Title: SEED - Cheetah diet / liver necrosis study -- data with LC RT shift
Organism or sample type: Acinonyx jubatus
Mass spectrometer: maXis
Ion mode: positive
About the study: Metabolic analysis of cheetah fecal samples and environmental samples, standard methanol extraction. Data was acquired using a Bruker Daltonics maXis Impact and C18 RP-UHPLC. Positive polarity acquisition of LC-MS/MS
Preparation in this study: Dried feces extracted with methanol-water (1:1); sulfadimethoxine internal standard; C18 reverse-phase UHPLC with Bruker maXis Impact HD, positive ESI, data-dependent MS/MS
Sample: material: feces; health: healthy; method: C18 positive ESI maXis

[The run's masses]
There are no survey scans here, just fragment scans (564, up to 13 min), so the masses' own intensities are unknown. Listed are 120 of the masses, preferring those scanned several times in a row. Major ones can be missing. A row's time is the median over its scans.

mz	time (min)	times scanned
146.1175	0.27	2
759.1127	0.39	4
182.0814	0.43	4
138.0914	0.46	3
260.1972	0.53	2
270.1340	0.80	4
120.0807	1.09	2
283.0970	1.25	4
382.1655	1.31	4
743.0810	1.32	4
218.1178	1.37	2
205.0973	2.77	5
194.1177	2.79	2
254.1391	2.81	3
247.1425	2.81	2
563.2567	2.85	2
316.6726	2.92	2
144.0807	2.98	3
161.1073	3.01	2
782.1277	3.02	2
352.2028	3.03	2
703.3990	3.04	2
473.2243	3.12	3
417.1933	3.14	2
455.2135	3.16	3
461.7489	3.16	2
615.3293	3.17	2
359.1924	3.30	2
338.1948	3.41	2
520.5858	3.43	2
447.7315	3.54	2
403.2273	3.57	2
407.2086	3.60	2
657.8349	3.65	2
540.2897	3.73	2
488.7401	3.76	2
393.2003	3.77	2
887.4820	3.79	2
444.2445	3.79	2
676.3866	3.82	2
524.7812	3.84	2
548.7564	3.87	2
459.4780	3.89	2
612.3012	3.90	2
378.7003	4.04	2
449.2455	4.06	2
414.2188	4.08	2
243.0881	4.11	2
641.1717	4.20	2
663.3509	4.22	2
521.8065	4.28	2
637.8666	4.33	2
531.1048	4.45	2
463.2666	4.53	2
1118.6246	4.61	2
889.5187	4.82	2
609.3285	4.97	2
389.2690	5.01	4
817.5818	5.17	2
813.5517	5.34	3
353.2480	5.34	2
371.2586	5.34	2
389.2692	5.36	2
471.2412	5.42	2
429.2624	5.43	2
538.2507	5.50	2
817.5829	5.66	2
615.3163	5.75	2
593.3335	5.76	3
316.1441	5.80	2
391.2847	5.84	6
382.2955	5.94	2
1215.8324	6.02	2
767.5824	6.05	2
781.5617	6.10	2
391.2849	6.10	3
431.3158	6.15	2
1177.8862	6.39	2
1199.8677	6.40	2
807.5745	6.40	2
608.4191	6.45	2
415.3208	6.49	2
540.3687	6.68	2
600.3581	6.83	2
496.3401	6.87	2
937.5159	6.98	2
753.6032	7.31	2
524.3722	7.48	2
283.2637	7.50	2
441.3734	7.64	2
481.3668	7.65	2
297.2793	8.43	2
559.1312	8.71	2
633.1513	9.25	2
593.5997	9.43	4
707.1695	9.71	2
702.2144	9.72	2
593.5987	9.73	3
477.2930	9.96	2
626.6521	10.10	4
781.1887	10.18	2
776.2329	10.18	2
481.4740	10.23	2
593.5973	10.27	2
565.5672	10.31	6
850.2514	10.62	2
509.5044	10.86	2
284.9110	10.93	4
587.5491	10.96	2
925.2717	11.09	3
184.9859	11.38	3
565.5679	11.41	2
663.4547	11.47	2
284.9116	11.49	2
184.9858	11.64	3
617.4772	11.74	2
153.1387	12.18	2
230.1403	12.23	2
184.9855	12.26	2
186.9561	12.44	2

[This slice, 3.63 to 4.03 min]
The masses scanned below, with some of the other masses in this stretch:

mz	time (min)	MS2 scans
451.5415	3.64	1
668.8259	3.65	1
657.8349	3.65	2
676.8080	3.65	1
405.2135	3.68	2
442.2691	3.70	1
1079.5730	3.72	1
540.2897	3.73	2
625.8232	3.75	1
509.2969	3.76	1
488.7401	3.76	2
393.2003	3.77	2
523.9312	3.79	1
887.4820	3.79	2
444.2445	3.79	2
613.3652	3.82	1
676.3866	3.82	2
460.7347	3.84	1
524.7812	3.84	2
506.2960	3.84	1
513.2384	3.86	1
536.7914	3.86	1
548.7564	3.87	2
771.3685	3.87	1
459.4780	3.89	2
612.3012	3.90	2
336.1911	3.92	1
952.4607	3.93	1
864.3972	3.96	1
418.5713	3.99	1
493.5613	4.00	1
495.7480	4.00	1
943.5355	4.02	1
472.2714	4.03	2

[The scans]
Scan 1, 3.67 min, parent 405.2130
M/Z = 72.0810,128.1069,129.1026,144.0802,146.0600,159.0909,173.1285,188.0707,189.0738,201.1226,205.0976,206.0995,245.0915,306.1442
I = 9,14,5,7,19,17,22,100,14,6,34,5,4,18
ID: [M+H]+ of C20H28N4O5; probably CC(C)C(N)C(=O)NC(C(=O)NC(Cc1c[nH]c2ccccc12)C(=O)O)C(C)O or a near isomer. Likely class: Polypeptides.
Peak formulas, by exact mass:
- 72.0810: C4H10N+
- 128.1069: C7H14NO+
- 129.1026: C6H13N2O+
- 144.0802: C10H10N+
- 146.0600: C9H8NO+
- 159.0909: C10H11N2+
- 173.1285: C8H17N2O2+
- 188.0707: C11H10NO2+
- 201.1226: C9H17N2O3+
- 205.0976: C11H13N2O2+
- 245.0915: C13H13N2O3+
- 306.1442: C15H20N3O4+ (C5H9NO lost)

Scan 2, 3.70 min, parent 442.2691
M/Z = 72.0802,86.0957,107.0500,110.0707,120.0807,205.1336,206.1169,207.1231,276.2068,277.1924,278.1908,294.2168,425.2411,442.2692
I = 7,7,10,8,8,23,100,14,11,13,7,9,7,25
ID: Ion C25H36N3O4+, likely [M+H]+ of C25H35N3O4; structure open.
Peak formulas, by exact mass:
- 72.0802: C4H10N+
- 86.0957: C5H12N+
- 107.0500: C7H7O+
- 110.0707: C5H8N3+
- 120.0807: C8H10N+
- 205.1336: C12H17N2O+
- 206.1169: C12H16NO2+
- 276.2068: C16H26N3O+
- 277.1924: C16H25N2O2+
- 278.1908: C20H24N+
- 294.2168: C16H28N3O2+
- 442.2692: C25H36N3O4+ (precursor)
Candidates for C25H35N3O4 [M+H]+, with the chance of each:
- O=C(CCc1ccc(O)cc1)NCCCCNCCCNC(=O)CCc1ccc(O)cc1 (in silico) 0.09
- NCCCCN(CCCNC(=O)CCc1ccc(O)cc1)C(=O)CCc1ccc(O)cc1 (in silico) 0.08
- none of these 0.83

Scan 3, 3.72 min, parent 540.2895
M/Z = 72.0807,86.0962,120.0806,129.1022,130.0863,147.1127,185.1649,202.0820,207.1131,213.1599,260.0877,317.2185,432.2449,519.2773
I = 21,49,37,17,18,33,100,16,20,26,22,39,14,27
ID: By mass alone: 147.1127 C6H15N2O2+, 130.0863 C6H12NO2+, 129.1022 C6H13N2O+, 120.0806 C8H10N+, 86.0962 C5H12N+, 72.0807 C4H10N+. Commonly read as 120.0806 (phenylalanine immonium), though other structures fit.

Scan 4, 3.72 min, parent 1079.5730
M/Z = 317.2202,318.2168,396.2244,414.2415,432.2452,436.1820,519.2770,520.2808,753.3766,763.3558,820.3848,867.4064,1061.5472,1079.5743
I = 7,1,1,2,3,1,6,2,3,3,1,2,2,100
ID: Not annotated.

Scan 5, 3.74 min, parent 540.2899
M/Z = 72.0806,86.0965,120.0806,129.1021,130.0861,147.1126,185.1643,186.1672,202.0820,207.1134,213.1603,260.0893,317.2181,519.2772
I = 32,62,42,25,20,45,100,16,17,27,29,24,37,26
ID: By mass alone: 147.1126 C6H15N2O2+, 120.0806 C8H10N+, 86.0965 C5H12N+, 72.0806 C4H10N+. Commonly read as 120.0806 (phenylalanine immonium), though other structures fit.

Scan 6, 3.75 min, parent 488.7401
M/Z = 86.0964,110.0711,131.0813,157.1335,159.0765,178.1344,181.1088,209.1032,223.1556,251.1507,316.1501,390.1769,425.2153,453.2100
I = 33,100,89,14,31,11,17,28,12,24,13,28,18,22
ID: By mass alone: 159.0765 C6H11N2O3+, 157.1335 C8H17N2O+, 131.0813 C5H11N2O2+, 110.0711 C5H8N3+, 86.0964 C5H12N+. Commonly read as 110.0711 (histidine immonium), 86.0964 (leucine or isoleucine immonium), though other structures fit.

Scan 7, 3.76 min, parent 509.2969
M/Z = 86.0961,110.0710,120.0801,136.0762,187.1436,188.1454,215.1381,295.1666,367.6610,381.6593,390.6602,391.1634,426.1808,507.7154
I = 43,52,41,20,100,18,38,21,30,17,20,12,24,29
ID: Best ion formula, uncertain: C25H41N4O7+.
Peak formulas, by exact mass:
- 86.0961: C5H12N+
- 110.0710: C5H8N3+
- 120.0801: C8H10N+
- 136.0762: C8H10NO+
- 187.1436: C9H19N2O2+
- 295.1666: C15H23N2O4+
- 391.1634: C20H25NO7+•

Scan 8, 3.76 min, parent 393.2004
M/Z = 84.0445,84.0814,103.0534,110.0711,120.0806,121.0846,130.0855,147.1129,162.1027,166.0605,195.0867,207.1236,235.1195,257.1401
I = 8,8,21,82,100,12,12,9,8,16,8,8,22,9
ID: By mass alone: 162.1027 C9H12N3+, 147.1129 C6H15N2O2+, 120.0806 C8H10N+, 110.0711 C5H8N3+, 84.0814 C5H10N+, 84.0445 C4H6NO+. Commonly read as 120.0806 (phenylalanine immonium), 110.0711 (histidine immonium), though other structures fit. Ranked ion formulas (unconfirmed): C19H26N6NaO2+, score 0.35.

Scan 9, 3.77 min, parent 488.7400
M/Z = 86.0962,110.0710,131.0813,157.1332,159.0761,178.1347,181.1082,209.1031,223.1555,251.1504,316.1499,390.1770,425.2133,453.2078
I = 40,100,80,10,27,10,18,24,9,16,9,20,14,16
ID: By mass alone: 159.0761 C6H11N2O3+, 131.0813 C5H11N2O2+, 110.0710 C5H8N3+, 86.0962 C5H12N+. Commonly read as 110.0710 (histidine immonium), 86.0962 (leucine or isoleucine immonium), though other structures fit.

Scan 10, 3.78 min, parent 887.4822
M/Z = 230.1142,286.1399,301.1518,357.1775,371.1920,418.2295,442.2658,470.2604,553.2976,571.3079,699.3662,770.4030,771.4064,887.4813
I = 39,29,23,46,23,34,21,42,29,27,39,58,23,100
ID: Best ion formula, uncertain: C38H67N10O14+.
Peak formulas, by exact mass:
- 770.4030: C33H56N9O12+
- 887.4813: C38H67N10O14+ (precursor)

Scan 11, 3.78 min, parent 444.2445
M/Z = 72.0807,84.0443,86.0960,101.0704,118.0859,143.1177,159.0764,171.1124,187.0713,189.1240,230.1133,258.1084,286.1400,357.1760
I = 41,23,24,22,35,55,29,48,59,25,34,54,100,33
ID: Best ion formula, uncertain: C18H38NO11+. This spectrum alone may not be enough to confirm it. Some main peaks are unassigned, so the spectrum may be mixed.

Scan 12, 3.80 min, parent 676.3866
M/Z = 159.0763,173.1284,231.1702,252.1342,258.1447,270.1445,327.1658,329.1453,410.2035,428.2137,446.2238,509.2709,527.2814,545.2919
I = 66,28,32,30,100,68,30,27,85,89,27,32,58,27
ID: Best ion formula, uncertain: C29H54N7O11+.
Peak formulas, by exact mass:
- 159.0763: C6H11N2O3+
- 173.1284: C8H17N2O2+
- 231.1702: C11H23N2O3+
- 252.1342: C12H18N3O3+
- 258.1447: C11H20N3O4+
- 270.1445: C12H20N3O4+
- 446.2238: C18H32N5O8+
- 509.2709: C22H41N2O11+
- 527.2814: C23H39N6O8+
- 545.2919: C23H41N6O9+

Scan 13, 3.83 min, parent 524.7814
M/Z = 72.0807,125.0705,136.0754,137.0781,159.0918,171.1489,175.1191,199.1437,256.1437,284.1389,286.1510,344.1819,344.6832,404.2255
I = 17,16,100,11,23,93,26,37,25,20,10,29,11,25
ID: By mass alone: 159.0918 C10H11N2+, 72.0807 C4H10N+. Commonly read as 159.0918 (tryptophan immonium), though other structures fit.

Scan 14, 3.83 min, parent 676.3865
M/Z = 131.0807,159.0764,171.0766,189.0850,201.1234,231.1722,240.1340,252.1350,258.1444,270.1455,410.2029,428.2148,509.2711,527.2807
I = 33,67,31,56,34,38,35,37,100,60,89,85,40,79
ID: Best ion formula, uncertain: C29H54N7O11+.
Peak formulas, by exact mass:
- 131.0807: C5H11N2O2+
- 159.0764: C6H11N2O3+
- 171.0766: C7H11N2O3+
- 201.1234: C9H17N2O3+
- 231.1722: C14H21N3+•
- 240.1340: C11H18N3O3+
- 252.1350: C12H18N3O3+
- 258.1444: C11H20N3O4+
- 509.2711: C22H41N2O11+
- 527.2807: C23H39N6O8+

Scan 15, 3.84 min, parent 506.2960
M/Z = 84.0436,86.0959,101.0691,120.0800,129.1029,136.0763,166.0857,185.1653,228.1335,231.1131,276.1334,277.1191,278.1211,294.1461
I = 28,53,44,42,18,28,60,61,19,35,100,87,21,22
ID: Ion C25H40N5O6+, likely [M+H]+ of C25H39N5O6; structure open. Likely class: Polypeptides.
Peak formulas, by exact mass:
- 84.0436: C4H6NO+
- 86.0959: C5H12N+
- 120.0800: C8H10N+
- 129.1029: C6H13N2O+
- 136.0763: C8H10NO+
- 166.0857: C9H12NO2+
- 185.1653: C10H21N2O+
- 228.1335: C10H18N3O3+
- 231.1131: C13H15N2O2+
- 276.1334: C14H18N3O3+
- 277.1191: C14H17N2O4+
Candidates for C25H39N5O6 [M+H]+, with the chance of each:
- CCC(C)C(N)C(=O)NC(C(=O)NC(CCC(N)=O)C(=O)NC(Cc1ccccc1)C(=O)O)C(C)C (in silico) 0.20
- none of these 0.80

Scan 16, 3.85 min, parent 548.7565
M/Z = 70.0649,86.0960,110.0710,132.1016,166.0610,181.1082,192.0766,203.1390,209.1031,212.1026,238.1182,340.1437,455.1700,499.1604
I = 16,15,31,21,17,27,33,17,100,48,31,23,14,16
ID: By mass alone: 110.0710 C5H8N3+, 86.0960 C5H12N+, 70.0649 C4H8N+. Commonly read as 110.0710 (histidine immonium), 70.0649 (proline immonium), though other structures fit.

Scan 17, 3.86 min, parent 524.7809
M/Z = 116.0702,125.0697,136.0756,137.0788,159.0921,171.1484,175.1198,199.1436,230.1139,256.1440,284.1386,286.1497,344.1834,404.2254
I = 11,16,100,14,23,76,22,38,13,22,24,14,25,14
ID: By mass alone: 159.0921 C10H11N2+, 136.0756 C8H10NO+, 116.0702 C5H10NO2+. Commonly read as 159.0921 (tryptophan immonium), 136.0756 (tyrosine immonium), though other structures fit.

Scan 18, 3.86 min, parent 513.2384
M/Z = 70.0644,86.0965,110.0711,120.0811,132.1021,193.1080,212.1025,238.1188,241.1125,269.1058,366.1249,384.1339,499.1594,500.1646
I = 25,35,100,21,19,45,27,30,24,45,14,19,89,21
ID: Best ion formula, uncertain: C23H37N4O7S+. This spectrum alone may not be enough to confirm it.
Peak formulas, by exact mass:
- 70.0644: C4H8N+
- 86.0965: C5H12N+
- 110.0711: C5H8N3+
- 120.0811: C8H10N+
- 132.1021: C6H14NO2+
- 212.1025: C9H14N3O3+
- 238.1188: C11H16N3O3+
- 241.1125: C10H17N4OS+
- 366.1249: C17H22N2O5S+•
- 384.1339: C17H24N2O6S+•

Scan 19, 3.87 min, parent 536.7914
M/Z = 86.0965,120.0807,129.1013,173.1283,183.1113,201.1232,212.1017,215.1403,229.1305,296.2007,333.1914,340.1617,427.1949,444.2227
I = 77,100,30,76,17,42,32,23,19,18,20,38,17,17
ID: By mass alone: 120.0807 C8H10N+, 86.0965 C5H12N+. Commonly read as 120.0807 (phenylalanine immonium), 86.0965 (leucine or isoleucine immonium), though other structures fit.

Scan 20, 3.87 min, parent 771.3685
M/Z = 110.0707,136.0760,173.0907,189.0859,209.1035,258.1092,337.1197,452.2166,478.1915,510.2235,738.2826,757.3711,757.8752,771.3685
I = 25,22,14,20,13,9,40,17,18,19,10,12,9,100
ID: By mass alone: 136.0760 C8H10NO+, 110.0707 C5H8N3+. Commonly read as 136.0760 (tyrosine immonium), 110.0707 (histidine immonium), though other structures fit.

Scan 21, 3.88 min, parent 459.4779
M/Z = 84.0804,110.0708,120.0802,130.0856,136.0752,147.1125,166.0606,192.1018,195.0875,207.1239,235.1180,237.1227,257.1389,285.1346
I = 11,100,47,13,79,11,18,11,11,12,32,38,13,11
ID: By mass alone: 147.1125 C6H15N2O2+, 120.0802 C8H10N+, 110.0708 C5H8N3+, 84.0804 C5H10N+. Commonly read as 120.0802 (phenylalanine immonium), 110.0708 (histidine immonium), though other structures fit.

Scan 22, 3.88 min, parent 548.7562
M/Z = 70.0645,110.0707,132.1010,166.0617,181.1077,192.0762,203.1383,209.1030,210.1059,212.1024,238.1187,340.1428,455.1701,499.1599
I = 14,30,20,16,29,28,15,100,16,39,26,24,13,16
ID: By mass alone: 110.0707 C5H8N3+, 70.0645 C4H8N+. Commonly read as 110.0707 (histidine immonium), though other structures fit.

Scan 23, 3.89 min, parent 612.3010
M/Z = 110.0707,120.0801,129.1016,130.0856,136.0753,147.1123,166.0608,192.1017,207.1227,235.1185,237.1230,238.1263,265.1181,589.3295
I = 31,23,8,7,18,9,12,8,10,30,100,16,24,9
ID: By mass alone: 147.1123 C6H15N2O2+, 120.0801 C8H10N+, 110.0707 C5H8N3+. Commonly read as 120.0801 (phenylalanine immonium), 110.0707 (histidine immonium), though other structures fit.

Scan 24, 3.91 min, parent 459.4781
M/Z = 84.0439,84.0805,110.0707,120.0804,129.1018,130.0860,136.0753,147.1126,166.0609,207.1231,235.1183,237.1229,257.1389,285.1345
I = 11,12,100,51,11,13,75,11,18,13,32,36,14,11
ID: By mass alone: 147.1126 C6H15N2O2+, 120.0804 C8H10N+, 110.0707 C5H8N3+, 84.0805 C5H10N+, 84.0439 C4H6NO+. Commonly read as 120.0804 (phenylalanine immonium), 110.0707 (histidine immonium), though other structures fit.

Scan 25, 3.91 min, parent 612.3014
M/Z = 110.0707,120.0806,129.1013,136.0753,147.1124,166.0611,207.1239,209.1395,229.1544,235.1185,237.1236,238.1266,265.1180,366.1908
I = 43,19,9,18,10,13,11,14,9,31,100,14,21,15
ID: By mass alone: 147.1124 C6H15N2O2+, 120.0806 C8H10N+, 110.0707 C5H8N3+. Commonly read as 120.0806 (phenylalanine immonium), 110.0707 (histidine immonium), though other structures fit.

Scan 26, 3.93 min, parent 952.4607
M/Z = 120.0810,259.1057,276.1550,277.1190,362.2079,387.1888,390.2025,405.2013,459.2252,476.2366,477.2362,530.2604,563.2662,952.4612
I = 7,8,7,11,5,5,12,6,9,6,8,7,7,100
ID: Best ion formula, uncertain: C42H66N9O16+.
Peak formulas, by exact mass:
- 120.0810: C8H10N+
- 259.1057: C10H11N8O+
- 276.1550: C11H22N3O5+
- 952.4612: C42H66N9O16+ (precursor)

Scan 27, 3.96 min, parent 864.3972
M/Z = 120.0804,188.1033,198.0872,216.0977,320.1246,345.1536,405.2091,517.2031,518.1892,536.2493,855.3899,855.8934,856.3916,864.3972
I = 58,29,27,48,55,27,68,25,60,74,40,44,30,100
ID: By mass alone: 120.0804 C8H10N+. Commonly read as 120.0804 (phenylalanine immonium), though other structures fit.

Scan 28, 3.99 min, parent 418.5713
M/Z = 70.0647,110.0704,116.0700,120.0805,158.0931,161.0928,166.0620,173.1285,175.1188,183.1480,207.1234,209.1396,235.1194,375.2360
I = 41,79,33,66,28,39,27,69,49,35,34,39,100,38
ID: By mass alone: 173.1285 C8H17N2O2+, 120.0805 C8H10N+, 116.0700 C5H10NO2+, 70.0647 C4H8N+. Commonly read as 120.0805 (phenylalanine immonium), 70.0647 (proline immonium), though other structures fit.

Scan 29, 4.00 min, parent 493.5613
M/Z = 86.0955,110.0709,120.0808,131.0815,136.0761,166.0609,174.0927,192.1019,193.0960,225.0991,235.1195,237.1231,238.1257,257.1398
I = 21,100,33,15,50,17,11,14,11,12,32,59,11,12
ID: By mass alone: 136.0761 C8H10NO+, 131.0815 C5H11N2O2+, 120.0808 C8H10N+, 110.0709 C5H8N3+. Commonly read as 136.0761 (tyrosine immonium), 120.0808 (phenylalanine immonium), 110.0709 (histidine immonium), though other structures fit.

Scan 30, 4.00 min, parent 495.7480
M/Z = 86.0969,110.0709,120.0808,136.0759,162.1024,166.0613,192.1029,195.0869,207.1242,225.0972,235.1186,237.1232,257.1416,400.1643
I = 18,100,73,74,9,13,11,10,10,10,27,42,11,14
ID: By mass alone: 162.1024 C9H12N3+, 136.0759 C8H10NO+, 120.0808 C8H10N+, 110.0709 C5H8N3+, 86.0969 C5H12N+. Commonly read as 136.0759 (tyrosine immonium), 120.0808 (phenylalanine immonium), 110.0709 (histidine immonium), though other structures fit.

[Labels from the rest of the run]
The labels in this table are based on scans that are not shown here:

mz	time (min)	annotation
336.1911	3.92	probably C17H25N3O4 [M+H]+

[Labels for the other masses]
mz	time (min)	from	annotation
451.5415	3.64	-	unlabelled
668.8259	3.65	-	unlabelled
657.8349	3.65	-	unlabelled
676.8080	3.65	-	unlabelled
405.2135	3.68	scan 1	likely CC(C)C(N)C(=O)NC(C(=O)NC(Cc1c[nH]c2ccccc12)C(=O)O)C(C)O or an isomer, C20H28N4O5 [M+H]+
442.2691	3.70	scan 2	probably C25H35N3O4 [M+H]+
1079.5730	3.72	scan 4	unlabelled
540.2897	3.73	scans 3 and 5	unlabelled
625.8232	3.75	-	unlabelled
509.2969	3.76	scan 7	tentatively C25H41N4O7+
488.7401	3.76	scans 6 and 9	unlabelled
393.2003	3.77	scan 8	unlabelled
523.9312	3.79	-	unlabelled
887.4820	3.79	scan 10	tentatively C38H67N10O14+
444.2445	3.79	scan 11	tentatively C18H38NO11+ (the spectrum may be mixed)
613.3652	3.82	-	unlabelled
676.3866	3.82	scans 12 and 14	tentatively C29H54N7O11+
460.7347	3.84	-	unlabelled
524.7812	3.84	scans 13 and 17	unlabelled
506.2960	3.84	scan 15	probably C25H39N5O6 [M+H]+
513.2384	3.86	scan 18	tentatively C23H37N4O7S+
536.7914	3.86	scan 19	unlabelled
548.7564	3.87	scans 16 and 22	unlabelled
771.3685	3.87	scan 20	unlabelled
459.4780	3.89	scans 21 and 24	unlabelled
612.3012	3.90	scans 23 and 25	unlabelled
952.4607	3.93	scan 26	tentatively C42H66N9O16+
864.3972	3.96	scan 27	unlabelled
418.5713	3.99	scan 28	unlabelled
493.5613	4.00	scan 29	unlabelled
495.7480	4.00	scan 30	unlabelled
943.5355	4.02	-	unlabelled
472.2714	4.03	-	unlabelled